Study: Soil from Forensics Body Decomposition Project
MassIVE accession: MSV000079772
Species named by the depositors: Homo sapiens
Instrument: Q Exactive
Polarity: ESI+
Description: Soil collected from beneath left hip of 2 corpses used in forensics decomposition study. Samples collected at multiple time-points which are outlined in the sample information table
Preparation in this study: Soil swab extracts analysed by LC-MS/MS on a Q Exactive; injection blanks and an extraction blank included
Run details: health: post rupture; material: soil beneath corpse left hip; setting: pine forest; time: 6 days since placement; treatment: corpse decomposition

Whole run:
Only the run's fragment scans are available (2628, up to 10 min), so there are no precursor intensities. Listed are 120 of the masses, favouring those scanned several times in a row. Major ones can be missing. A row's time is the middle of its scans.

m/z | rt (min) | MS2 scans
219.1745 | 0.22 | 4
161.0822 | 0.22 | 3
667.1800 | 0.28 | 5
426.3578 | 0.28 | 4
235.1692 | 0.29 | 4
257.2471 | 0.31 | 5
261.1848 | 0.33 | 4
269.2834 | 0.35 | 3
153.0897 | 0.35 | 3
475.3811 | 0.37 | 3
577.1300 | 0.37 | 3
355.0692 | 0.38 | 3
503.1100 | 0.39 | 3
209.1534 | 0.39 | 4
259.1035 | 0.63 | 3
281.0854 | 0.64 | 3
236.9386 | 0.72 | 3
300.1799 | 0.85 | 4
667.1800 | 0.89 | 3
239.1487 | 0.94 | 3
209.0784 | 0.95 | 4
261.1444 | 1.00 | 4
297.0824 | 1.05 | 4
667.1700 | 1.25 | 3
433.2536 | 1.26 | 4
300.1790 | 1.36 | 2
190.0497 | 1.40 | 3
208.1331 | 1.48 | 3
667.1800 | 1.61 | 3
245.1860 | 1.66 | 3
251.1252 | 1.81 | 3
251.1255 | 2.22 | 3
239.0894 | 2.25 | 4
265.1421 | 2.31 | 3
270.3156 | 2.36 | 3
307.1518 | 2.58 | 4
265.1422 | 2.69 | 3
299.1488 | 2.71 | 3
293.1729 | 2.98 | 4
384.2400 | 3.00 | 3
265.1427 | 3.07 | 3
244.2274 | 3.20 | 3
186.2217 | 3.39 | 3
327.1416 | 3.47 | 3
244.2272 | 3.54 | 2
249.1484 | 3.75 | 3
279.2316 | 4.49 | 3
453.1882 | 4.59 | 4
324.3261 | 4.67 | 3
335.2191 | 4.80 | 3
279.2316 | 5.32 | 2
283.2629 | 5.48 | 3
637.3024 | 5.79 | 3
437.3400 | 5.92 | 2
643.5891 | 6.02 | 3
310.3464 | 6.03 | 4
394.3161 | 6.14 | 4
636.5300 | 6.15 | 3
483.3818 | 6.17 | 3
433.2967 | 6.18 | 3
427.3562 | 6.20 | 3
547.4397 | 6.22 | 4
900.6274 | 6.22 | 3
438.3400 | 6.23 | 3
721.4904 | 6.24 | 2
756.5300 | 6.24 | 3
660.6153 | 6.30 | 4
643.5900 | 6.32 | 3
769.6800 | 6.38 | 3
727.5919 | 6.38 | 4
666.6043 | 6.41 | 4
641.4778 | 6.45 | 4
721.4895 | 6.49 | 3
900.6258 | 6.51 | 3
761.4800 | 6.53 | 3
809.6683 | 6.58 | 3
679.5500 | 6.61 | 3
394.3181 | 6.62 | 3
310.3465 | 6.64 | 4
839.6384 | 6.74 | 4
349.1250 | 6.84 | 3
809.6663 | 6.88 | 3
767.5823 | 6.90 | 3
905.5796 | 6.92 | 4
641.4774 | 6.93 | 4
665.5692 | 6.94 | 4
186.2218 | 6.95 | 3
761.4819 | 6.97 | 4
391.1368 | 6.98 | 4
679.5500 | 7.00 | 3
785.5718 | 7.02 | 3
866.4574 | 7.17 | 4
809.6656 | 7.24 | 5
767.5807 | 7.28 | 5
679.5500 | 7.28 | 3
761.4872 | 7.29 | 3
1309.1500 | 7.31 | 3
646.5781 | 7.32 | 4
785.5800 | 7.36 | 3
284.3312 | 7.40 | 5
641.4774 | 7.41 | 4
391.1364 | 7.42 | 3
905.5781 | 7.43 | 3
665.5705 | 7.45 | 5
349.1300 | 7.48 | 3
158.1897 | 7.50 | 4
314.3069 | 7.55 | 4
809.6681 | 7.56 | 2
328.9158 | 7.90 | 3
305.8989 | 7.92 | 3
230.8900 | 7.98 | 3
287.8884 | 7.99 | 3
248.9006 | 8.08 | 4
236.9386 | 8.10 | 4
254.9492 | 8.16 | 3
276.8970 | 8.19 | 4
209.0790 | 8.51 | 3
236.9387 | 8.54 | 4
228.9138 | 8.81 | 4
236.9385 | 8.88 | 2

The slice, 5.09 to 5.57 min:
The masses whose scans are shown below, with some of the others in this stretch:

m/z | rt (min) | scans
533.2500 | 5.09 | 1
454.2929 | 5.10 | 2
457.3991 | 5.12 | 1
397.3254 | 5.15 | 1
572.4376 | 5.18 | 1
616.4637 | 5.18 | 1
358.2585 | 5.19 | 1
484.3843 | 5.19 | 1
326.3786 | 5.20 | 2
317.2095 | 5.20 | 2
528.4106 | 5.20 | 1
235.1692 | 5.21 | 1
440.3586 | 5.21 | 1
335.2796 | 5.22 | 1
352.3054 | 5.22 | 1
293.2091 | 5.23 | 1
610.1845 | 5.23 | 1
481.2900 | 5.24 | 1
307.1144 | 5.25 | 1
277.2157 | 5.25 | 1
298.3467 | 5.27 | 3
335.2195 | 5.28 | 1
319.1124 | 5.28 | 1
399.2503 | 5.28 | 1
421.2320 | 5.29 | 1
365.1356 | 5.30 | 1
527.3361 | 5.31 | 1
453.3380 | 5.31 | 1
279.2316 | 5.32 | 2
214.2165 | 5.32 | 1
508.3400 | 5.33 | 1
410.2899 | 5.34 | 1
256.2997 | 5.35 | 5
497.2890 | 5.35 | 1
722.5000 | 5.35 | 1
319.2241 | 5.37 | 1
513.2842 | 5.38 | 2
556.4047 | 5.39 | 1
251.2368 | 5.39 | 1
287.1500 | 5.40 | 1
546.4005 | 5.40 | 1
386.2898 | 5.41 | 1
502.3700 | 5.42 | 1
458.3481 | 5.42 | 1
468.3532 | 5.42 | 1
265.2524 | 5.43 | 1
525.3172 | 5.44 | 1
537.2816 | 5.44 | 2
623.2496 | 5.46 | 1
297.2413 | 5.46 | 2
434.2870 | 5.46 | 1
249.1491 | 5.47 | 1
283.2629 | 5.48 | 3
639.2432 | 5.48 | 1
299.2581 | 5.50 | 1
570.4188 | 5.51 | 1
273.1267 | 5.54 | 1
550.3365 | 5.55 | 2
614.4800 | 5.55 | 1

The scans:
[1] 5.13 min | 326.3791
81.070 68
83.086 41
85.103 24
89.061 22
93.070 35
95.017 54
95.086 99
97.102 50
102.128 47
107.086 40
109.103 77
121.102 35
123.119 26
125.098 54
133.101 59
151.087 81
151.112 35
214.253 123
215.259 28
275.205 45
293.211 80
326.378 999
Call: Best ion formula, uncertain: C22H48N+. This scan alone may not settle the call.

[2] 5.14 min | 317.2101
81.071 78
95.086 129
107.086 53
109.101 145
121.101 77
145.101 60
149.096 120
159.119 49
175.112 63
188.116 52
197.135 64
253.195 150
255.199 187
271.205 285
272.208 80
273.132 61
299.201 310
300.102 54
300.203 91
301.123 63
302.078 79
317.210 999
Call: C20H29O3+; most likely C20H28O3 as [M+H]+. No structure assigned. (p = 0.76).
Fragment ions:
95.086: C7H11+
107.086: C8H11+
109.101: C8H13+
121.101: C9H13+
145.101: C11H13+
149.096: C10H13O+
175.112: C12H15O+
253.195: C19H25+ (loss of CH2O2 + H2O)
271.205: C19H27O+ (loss of CH2O2)
299.201: C20H27O2+ (loss of H2O)
317.210: precursor

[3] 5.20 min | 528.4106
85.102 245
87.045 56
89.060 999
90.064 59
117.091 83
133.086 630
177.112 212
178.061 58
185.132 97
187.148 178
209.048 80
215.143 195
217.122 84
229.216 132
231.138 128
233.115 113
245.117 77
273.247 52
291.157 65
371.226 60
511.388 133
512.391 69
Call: C26H58NO9+; most likely C26H54O9 as [M+NH4]+. No structure assigned. (p = 0.94). Class: Organooxygen compounds.
Fragment ions:
85.102: C6H13+
87.045: C4H7O2+
89.060: C4H9O2+
117.091: C6H13O2+
133.086: C6H13O3+
177.112: C8H17O4+
185.132: C14H17+
187.148: C14H19+
215.143: C15H19O+
217.122: C14H17O2+
229.216: C14H29O2+
231.138: C15H19O2+
511.388: C26H55O9+ (loss of NH3)
Structure candidates for C26H54O9 [M+NH4]+, most likely first:
CCCCCCCCCCOCCOCCOCCOCCOCCOCCOCCOCCO (0.46)
CC(C)CCCCCCCOCCOCCOCCOCCOCCOCCOCCOCCO (0.05)
not listed (0.49)

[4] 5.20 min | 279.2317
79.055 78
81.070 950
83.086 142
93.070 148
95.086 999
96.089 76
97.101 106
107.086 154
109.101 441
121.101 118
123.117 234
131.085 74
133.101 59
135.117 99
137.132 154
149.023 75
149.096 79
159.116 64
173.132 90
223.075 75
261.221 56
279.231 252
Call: Probably FA 18:3, C18H30O2, as [M+H]+. (p = 0.83).
Fragment ions:
79.055: C6H7+
81.070: C6H9+
83.086: C6H11+
93.070: C7H9+
95.086: C7H11+
97.101: C7H13+
107.086: C8H11+
109.101: C8H13+
121.101: C9H13+
123.117: C9H15+
131.085: C10H11+
133.101: C10H13+
135.117: C10H15+
137.132: C10H17+
149.096: C10H13O+
261.221: C18H29O+ (loss of H2O)
279.231: precursor

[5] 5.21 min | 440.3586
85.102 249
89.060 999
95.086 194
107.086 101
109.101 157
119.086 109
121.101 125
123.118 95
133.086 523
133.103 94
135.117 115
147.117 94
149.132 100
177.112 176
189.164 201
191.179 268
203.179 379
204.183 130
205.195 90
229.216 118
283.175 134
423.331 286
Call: Tentatively CCCCCCCCCCOCCOCCOCCOCCOCCOCCO or a related isomer (C22H46O7, [M+NH4]+). (p = 0.50). Class: Organooxygen compounds.
Fragment ions:
85.102: C6H13+
89.060: C4H9O2+
95.086: C7H11+
107.086: C8H11+
109.101: C8H13+
119.086: C9H11+
121.101: C9H13+
133.086: C6H13O3+
135.117: C10H15+
147.117: C11H15+
149.132: C11H17+
177.112: C8H17O4+
189.164: C14H21+
191.179: C14H23+
203.179: C15H23+
205.195: C15H25+
229.216: C14H29O2+
283.175: C12H27O7+
423.331: C22H47O7+ (loss of NH3)
Structure candidates for C22H46O7 [M+NH4]+, most likely first:
CCCCCCCCCCOCCOCCOCCOCCOCCOCCO (0.44)
CC(C)CCCCCCCOCCOCCOCCOCCOCCOCCO (0.05)
not listed (0.51)

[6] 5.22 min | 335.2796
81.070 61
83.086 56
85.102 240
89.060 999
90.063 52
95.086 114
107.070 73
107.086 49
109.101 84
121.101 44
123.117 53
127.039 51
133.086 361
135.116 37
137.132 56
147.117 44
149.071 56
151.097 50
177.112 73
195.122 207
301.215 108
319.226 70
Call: C18H39O5+; most likely C18H38O5 as [M+H]+. No structure assigned. (p = 0.95). Class: Organooxygen compounds.
Fragment ions:
81.070: C6H9+
83.086: C6H11+
85.102: C6H13+
95.086: C7H11+
107.070: C4H11O3+
107.086: C8H11+
109.101: C8H13+
121.101: C9H13+
123.117: C9H15+
137.132: C10H17+
147.117: C11H15+
151.097: C6H15O4+
195.122: C8H19O5+

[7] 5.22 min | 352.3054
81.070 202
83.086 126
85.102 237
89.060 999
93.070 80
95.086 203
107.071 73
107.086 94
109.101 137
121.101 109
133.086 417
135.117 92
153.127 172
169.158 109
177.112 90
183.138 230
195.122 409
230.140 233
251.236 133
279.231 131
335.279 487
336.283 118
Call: Comes out with scan 6, and the two masses fit one molecule, C18H38O5, as [M+H]+ there and [M+NH4]+ here. The ion is then C18H42NO5+.
Fragment ions:
81.070: C6H9+
83.086: C6H11+
85.102: C6H13+
93.070: C7H9+
95.086: C7H11+
107.071: C4H11O3+
107.086: C8H11+
109.101: C8H13+
121.101: C9H13+
135.117: C10H15+
153.127: C10H17O+
169.158: C11H21O+
183.138: C11H19O2+
195.122: C8H19O5+
251.236: C17H31O+
335.279: C18H39O5+ (loss of NH3)
Structure candidates for C18H38O5 [M+NH4]+, most likely first:
2-[2-[2-(2-decoxyethoxy)ethoxy]ethoxy]ethanol, CCCCCCCCCCOCCOCCOCCOCCO (0.43)
2-[2-[2-[2-(8-methylnonoxy)ethoxy]ethoxy]ethoxy]ethanol, CC(C)CCCCCCCOCCOCCOCCOCCO (0.06)
not listed (0.51)

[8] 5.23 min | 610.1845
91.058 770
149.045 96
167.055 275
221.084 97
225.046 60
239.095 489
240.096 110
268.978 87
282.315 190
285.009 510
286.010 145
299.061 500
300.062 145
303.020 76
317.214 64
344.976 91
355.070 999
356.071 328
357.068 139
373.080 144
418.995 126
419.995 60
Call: Likely siloxane background ion. (p = 0.95)

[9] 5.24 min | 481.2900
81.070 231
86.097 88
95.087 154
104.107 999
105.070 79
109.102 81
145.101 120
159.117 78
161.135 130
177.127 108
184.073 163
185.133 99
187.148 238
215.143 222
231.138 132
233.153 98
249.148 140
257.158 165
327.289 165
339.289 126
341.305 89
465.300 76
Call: Small ions: 159.117 C12H15+, 145.101 C11H13+, 109.102 C8H13+, 105.070 C8H9+, 104.107 C5H14NO+, 86.097 C5H12N+, 81.070 C6H9+. Possible markers: 104.107 (choline). Ranked ion formulas (unconfirmed): C25H41N2O7+, score 0.33. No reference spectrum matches.

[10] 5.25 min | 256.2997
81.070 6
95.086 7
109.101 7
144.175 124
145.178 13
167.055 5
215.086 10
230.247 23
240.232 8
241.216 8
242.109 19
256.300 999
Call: Ion formula C17H38N+; adduct and structure open. (p = 0.95). Class: Organonitrogen compounds. This scan alone may not settle the call.
Fragment ions:
144.175: C9H22N+
256.300: precursor

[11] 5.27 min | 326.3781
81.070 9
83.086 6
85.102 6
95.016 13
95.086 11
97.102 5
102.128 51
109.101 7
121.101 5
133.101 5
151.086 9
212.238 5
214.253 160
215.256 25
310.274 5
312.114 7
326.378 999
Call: Ion formula C22H48N+; adduct and structure open. (p = 0.95). Class: Organonitrogen compounds.
Fragment ions:
102.128: C6H16N+
214.253: C14H32N+
326.378: precursor

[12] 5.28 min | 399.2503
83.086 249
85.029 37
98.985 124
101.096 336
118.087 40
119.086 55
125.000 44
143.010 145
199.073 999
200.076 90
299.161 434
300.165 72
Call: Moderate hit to Tri(butoxyethyl)phosphate, CCCCOCCOP(=O)(OCCOCCCC)OCCOCCCC; C18H39O7P as [M+H]+. The formula is firmer than the structure. Compound class: Organic acids and derivatives / Organic phosphoric acids and derivatives.
Fragment ions:
83.086: C6H11+
98.985: H4O4P+
101.096: C6H13O+
125.000: C2H6O4P+
143.010: C2H8O5P+
199.073: C6H16O5P+
299.161: C12H28O6P+

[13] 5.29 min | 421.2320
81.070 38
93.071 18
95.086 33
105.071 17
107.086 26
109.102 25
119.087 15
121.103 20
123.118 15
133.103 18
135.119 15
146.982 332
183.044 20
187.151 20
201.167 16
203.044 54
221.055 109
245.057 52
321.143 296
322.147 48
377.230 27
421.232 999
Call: Appears at about the same time as scan 12, and the two masses fit one molecule, C18H39O7P, as [M+H]+ there and [M+Na]+ here. That would make the ion C18H39NaO7P+.
Fragment ions:
81.070: C6H9+
95.086: C7H11+
107.086: C8H11+
109.102: C8H13+
146.982: C2H5NaO4P+
203.044: C6H13NaO4P+
221.055: C6H15NaO5P+
321.143: C12H27NaO6P+
421.232: precursor

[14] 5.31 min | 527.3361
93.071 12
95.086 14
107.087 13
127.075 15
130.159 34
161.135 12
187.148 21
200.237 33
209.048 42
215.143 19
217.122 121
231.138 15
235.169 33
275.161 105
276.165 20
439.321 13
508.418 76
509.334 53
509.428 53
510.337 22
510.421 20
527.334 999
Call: Small ions: 130.159 C8H20N+, 95.086 C7H11+. No formula scored well. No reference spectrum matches.

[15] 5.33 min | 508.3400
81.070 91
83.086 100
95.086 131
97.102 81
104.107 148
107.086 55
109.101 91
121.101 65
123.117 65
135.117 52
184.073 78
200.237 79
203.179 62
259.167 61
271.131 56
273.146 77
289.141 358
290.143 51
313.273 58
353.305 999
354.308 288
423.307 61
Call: Best ion formula, uncertain: C25H51NO7P+. (p = 0.53).
Fragment ions:
81.070: C6H9+
83.086: C6H11+
95.086: C7H11+
97.102: C7H13+
104.107: C5H14NO+
107.086: C8H11+
109.101: C8H13+
121.101: C9H13+
123.117: C9H15+
135.117: C10H15+
184.073: C5H15NO4P+
200.237: C13H30N+
203.179: C15H23+
271.131: C10H24O6P+
273.146: C10H26O6P+
289.141: C10H26O7P+
313.273: C19H37O3+
353.305: C22H41O3+

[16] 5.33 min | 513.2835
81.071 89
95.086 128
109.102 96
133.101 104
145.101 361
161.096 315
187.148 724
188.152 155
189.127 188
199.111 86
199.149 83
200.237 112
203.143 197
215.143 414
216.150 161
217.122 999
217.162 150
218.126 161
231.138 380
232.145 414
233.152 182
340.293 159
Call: Best ion formula, uncertain: C30H41O7+. (p = 0.80).
Fragment ions:
81.071: C6H9+
95.086: C7H11+
109.102: C8H13+
133.101: C10H13+
145.101: C11H13+
161.096: C11H13O+
187.148: C14H19+
189.127: C13H17O+
199.111: C14H15O+
199.149: C15H19+
203.143: C14H19O+
215.143: C15H19O+
217.122: C14H17O2+
231.138: C15H19O2+
232.145: C15H20O2+•

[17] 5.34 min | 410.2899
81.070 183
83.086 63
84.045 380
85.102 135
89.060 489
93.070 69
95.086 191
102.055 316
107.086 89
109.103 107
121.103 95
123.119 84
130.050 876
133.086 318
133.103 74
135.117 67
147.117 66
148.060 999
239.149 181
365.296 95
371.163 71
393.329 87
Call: C23H40NO5+; most likely C23H39NO5 as [M+H]+. No structure assigned. (p = 0.97). Class: Carboxylic acids and derivatives.
Fragment ions:
81.070: C6H9+
83.086: C6H11+
84.045: C4H6NO+
85.102: C6H13+
93.070: C7H9+
95.086: C7H11+
102.055: C4H8NO2+
107.086: C8H11+
130.050: C5H8NO3+
135.117: C10H15+
147.117: C11H15+
148.060: C5H10NO4+

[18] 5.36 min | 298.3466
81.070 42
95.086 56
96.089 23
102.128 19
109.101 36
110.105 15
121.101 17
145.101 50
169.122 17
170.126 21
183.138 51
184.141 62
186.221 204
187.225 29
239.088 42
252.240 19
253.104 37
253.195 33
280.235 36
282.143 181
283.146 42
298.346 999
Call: Ion formula C20H44N+; adduct and structure open. This scan alone may not settle the call.

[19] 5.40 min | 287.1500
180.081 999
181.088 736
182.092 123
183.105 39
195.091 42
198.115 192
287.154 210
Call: Formula C15H18N4O2 ([M+H]+), rings plus double bonds: 9. No structure assigned.
Fragment ions:
180.081: C13H10N+
181.088: C13H11N+•
195.091: C13H11N2+ (loss of C2H8N2O2)
198.115: C13H14N2+•
287.154: precursor

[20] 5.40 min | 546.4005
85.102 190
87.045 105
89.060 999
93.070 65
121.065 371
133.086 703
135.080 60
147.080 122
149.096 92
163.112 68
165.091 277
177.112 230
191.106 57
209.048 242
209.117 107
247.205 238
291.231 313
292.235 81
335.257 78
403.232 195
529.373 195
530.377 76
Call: Ion formula C29H56NO8+; adduct and structure open. (p = 1.00). Class: Benzene and substituted derivatives.
Fragment ions:
85.102: C6H13+
87.045: C4H7O2+
93.070: C7H9+
121.065: C8H9O+
135.080: C9H11O+
147.080: C10H11O+
149.096: C10H13O+
163.112: C11H15O+
165.091: C10H13O2+
191.106: C12H15O2+
209.117: C12H17O3+
247.205: C17H27O+
291.231: C19H31O2+
403.232: C20H35O8+
529.373: C29H53O8+ (loss of NH3)

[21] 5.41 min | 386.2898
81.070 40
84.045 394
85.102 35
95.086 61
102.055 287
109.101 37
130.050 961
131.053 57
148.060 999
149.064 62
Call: C21H39NO5, [M+H]+, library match (level 2). SMILES CCCCCCCCCCCCCCCC(=O)NC(CCC(=O)O)C(=O)O The spectrum does not place double bonds or branches.
Fragment ions:
81.070: C6H9+
84.045: C4H6NO+
85.102: C6H13+
95.086: C7H11+
102.055: C4H8NO2+
109.101: C8H13+
130.050: C5H8NO3+
148.060: C5H10NO4+

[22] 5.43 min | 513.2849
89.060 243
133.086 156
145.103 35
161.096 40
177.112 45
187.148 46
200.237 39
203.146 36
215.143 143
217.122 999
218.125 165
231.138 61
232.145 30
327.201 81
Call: Best ion formula, uncertain: C30H41O7+. (p = 0.61).
Fragment ions:
161.096: C11H13O+
187.148: C14H19+
215.143: C15H19O+
217.122: C14H17O2+
231.138: C15H19O2+

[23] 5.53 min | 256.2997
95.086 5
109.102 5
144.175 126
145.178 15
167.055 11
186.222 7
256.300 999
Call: Ion formula C17H38N+; adduct and structure open. (p = 0.98). Class: Organonitrogen compounds. This scan alone may not settle the call.
Fragment ions:
144.175: C9H22N+
186.222: C12H28N+ (loss of C5H10)
256.300: precursor

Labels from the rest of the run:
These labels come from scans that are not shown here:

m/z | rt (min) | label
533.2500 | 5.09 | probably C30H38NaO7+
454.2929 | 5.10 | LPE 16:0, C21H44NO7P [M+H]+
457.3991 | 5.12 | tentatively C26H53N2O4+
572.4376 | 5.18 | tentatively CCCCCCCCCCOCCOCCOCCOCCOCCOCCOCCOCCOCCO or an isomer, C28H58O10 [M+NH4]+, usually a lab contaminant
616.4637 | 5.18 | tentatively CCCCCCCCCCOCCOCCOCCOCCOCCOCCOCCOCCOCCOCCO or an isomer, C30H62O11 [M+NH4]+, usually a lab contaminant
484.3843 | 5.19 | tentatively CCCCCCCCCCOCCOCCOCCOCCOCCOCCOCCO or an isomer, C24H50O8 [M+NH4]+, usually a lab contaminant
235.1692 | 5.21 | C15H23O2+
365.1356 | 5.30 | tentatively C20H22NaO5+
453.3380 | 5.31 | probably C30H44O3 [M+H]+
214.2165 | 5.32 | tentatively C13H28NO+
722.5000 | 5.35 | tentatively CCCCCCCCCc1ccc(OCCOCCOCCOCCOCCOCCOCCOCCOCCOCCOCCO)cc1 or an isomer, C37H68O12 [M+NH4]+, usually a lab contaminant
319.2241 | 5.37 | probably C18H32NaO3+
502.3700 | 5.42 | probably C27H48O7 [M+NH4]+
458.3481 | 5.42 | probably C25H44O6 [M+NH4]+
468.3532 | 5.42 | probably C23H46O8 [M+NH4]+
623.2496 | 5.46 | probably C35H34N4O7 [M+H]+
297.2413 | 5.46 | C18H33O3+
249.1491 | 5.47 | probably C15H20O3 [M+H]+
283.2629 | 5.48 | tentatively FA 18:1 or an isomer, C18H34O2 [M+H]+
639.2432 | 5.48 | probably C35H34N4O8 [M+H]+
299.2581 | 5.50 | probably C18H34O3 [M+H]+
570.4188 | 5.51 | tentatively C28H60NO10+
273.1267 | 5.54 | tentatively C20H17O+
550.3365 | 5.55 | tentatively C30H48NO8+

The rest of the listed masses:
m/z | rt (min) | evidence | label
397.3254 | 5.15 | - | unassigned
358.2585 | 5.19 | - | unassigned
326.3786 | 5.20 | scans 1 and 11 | tentatively C22H48N+
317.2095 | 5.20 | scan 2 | probably C20H28O3 [M+H]+
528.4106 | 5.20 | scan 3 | probably C26H54O9 [M+NH4]+, in a PEG-type series, so probably a contaminant
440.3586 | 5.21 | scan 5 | tentatively CCCCCCCCCCOCCOCCOCCOCCOCCOCCO or an isomer, C22H46O7 [M+NH4]+, usually a lab contaminant
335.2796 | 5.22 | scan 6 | probably C18H38O5 [M+H]+
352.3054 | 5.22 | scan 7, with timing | probably [M+NH4]+ of the molecule that gives 335.2796 (C18H38O5)
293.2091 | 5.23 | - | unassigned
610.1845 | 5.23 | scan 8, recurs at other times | probably a siloxane background ion (perhaps background, or a peak's tail)
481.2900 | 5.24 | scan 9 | unassigned
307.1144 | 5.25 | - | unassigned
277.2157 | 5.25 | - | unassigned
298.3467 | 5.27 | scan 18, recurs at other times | probably C20H44N+ (perhaps background, or a peak's tail)
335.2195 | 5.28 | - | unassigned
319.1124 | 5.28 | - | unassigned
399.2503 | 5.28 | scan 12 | tentatively Tri(butoxyethyl)phosphate or an isomer, C18H39O7P [M+H]+, usually a lab contaminant
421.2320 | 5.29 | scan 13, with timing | probably [M+Na]+ of the molecule that gives 399.2503 (tentatively Tri(butoxyethyl)phosphate or an isomer), usually a lab contaminant
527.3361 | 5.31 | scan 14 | unassigned
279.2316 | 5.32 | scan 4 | likely FA 18:3, C18H30O2 [M+H]+
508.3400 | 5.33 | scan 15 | tentatively C25H51NO7P+
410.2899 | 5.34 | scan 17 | probably C23H39NO5 [M+H]+
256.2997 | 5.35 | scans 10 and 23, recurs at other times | probably C17H38N+ (perhaps background, or a peak's tail)
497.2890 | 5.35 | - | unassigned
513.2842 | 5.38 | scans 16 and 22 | tentatively C30H41O7+
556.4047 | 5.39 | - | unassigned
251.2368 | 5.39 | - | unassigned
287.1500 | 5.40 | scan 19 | probably C15H18N4O2 [M+H]+
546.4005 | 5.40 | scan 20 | C29H56NO8+
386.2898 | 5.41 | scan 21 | putatively CCCCCCCCCCCCCCCC(=O)NC(CCC(=O)O)C(=O)O or an isomer, C21H39NO5 [M+H]+
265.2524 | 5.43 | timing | probably [M+H-H2O]+ of the molecule that gives 283.2629 (tentatively FA 18:1 or an isomer)
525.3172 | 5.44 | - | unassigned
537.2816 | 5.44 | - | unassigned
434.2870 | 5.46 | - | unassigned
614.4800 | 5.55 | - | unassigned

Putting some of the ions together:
- At 5.22 min, 2 masses probably come from one molecule, C18H38O5: 335.2796 [M+H]+ and 352.3054 [M+NH4]+.
- At 5.28 min, 2 masses probably come from one molecule, tentatively Tri(butoxyethyl)phosphate or an isomer (C18H39O7P), usually a lab contaminant: 399.2503 [M+H]+ and 421.2320 [M+Na]+.
- At 5.48 min, 2 masses probably come from one molecule, tentatively FA 18:1 or an isomer (C18H34O2): 283.2629 [M+H]+ and 265.2524 [M+H-H2O]+.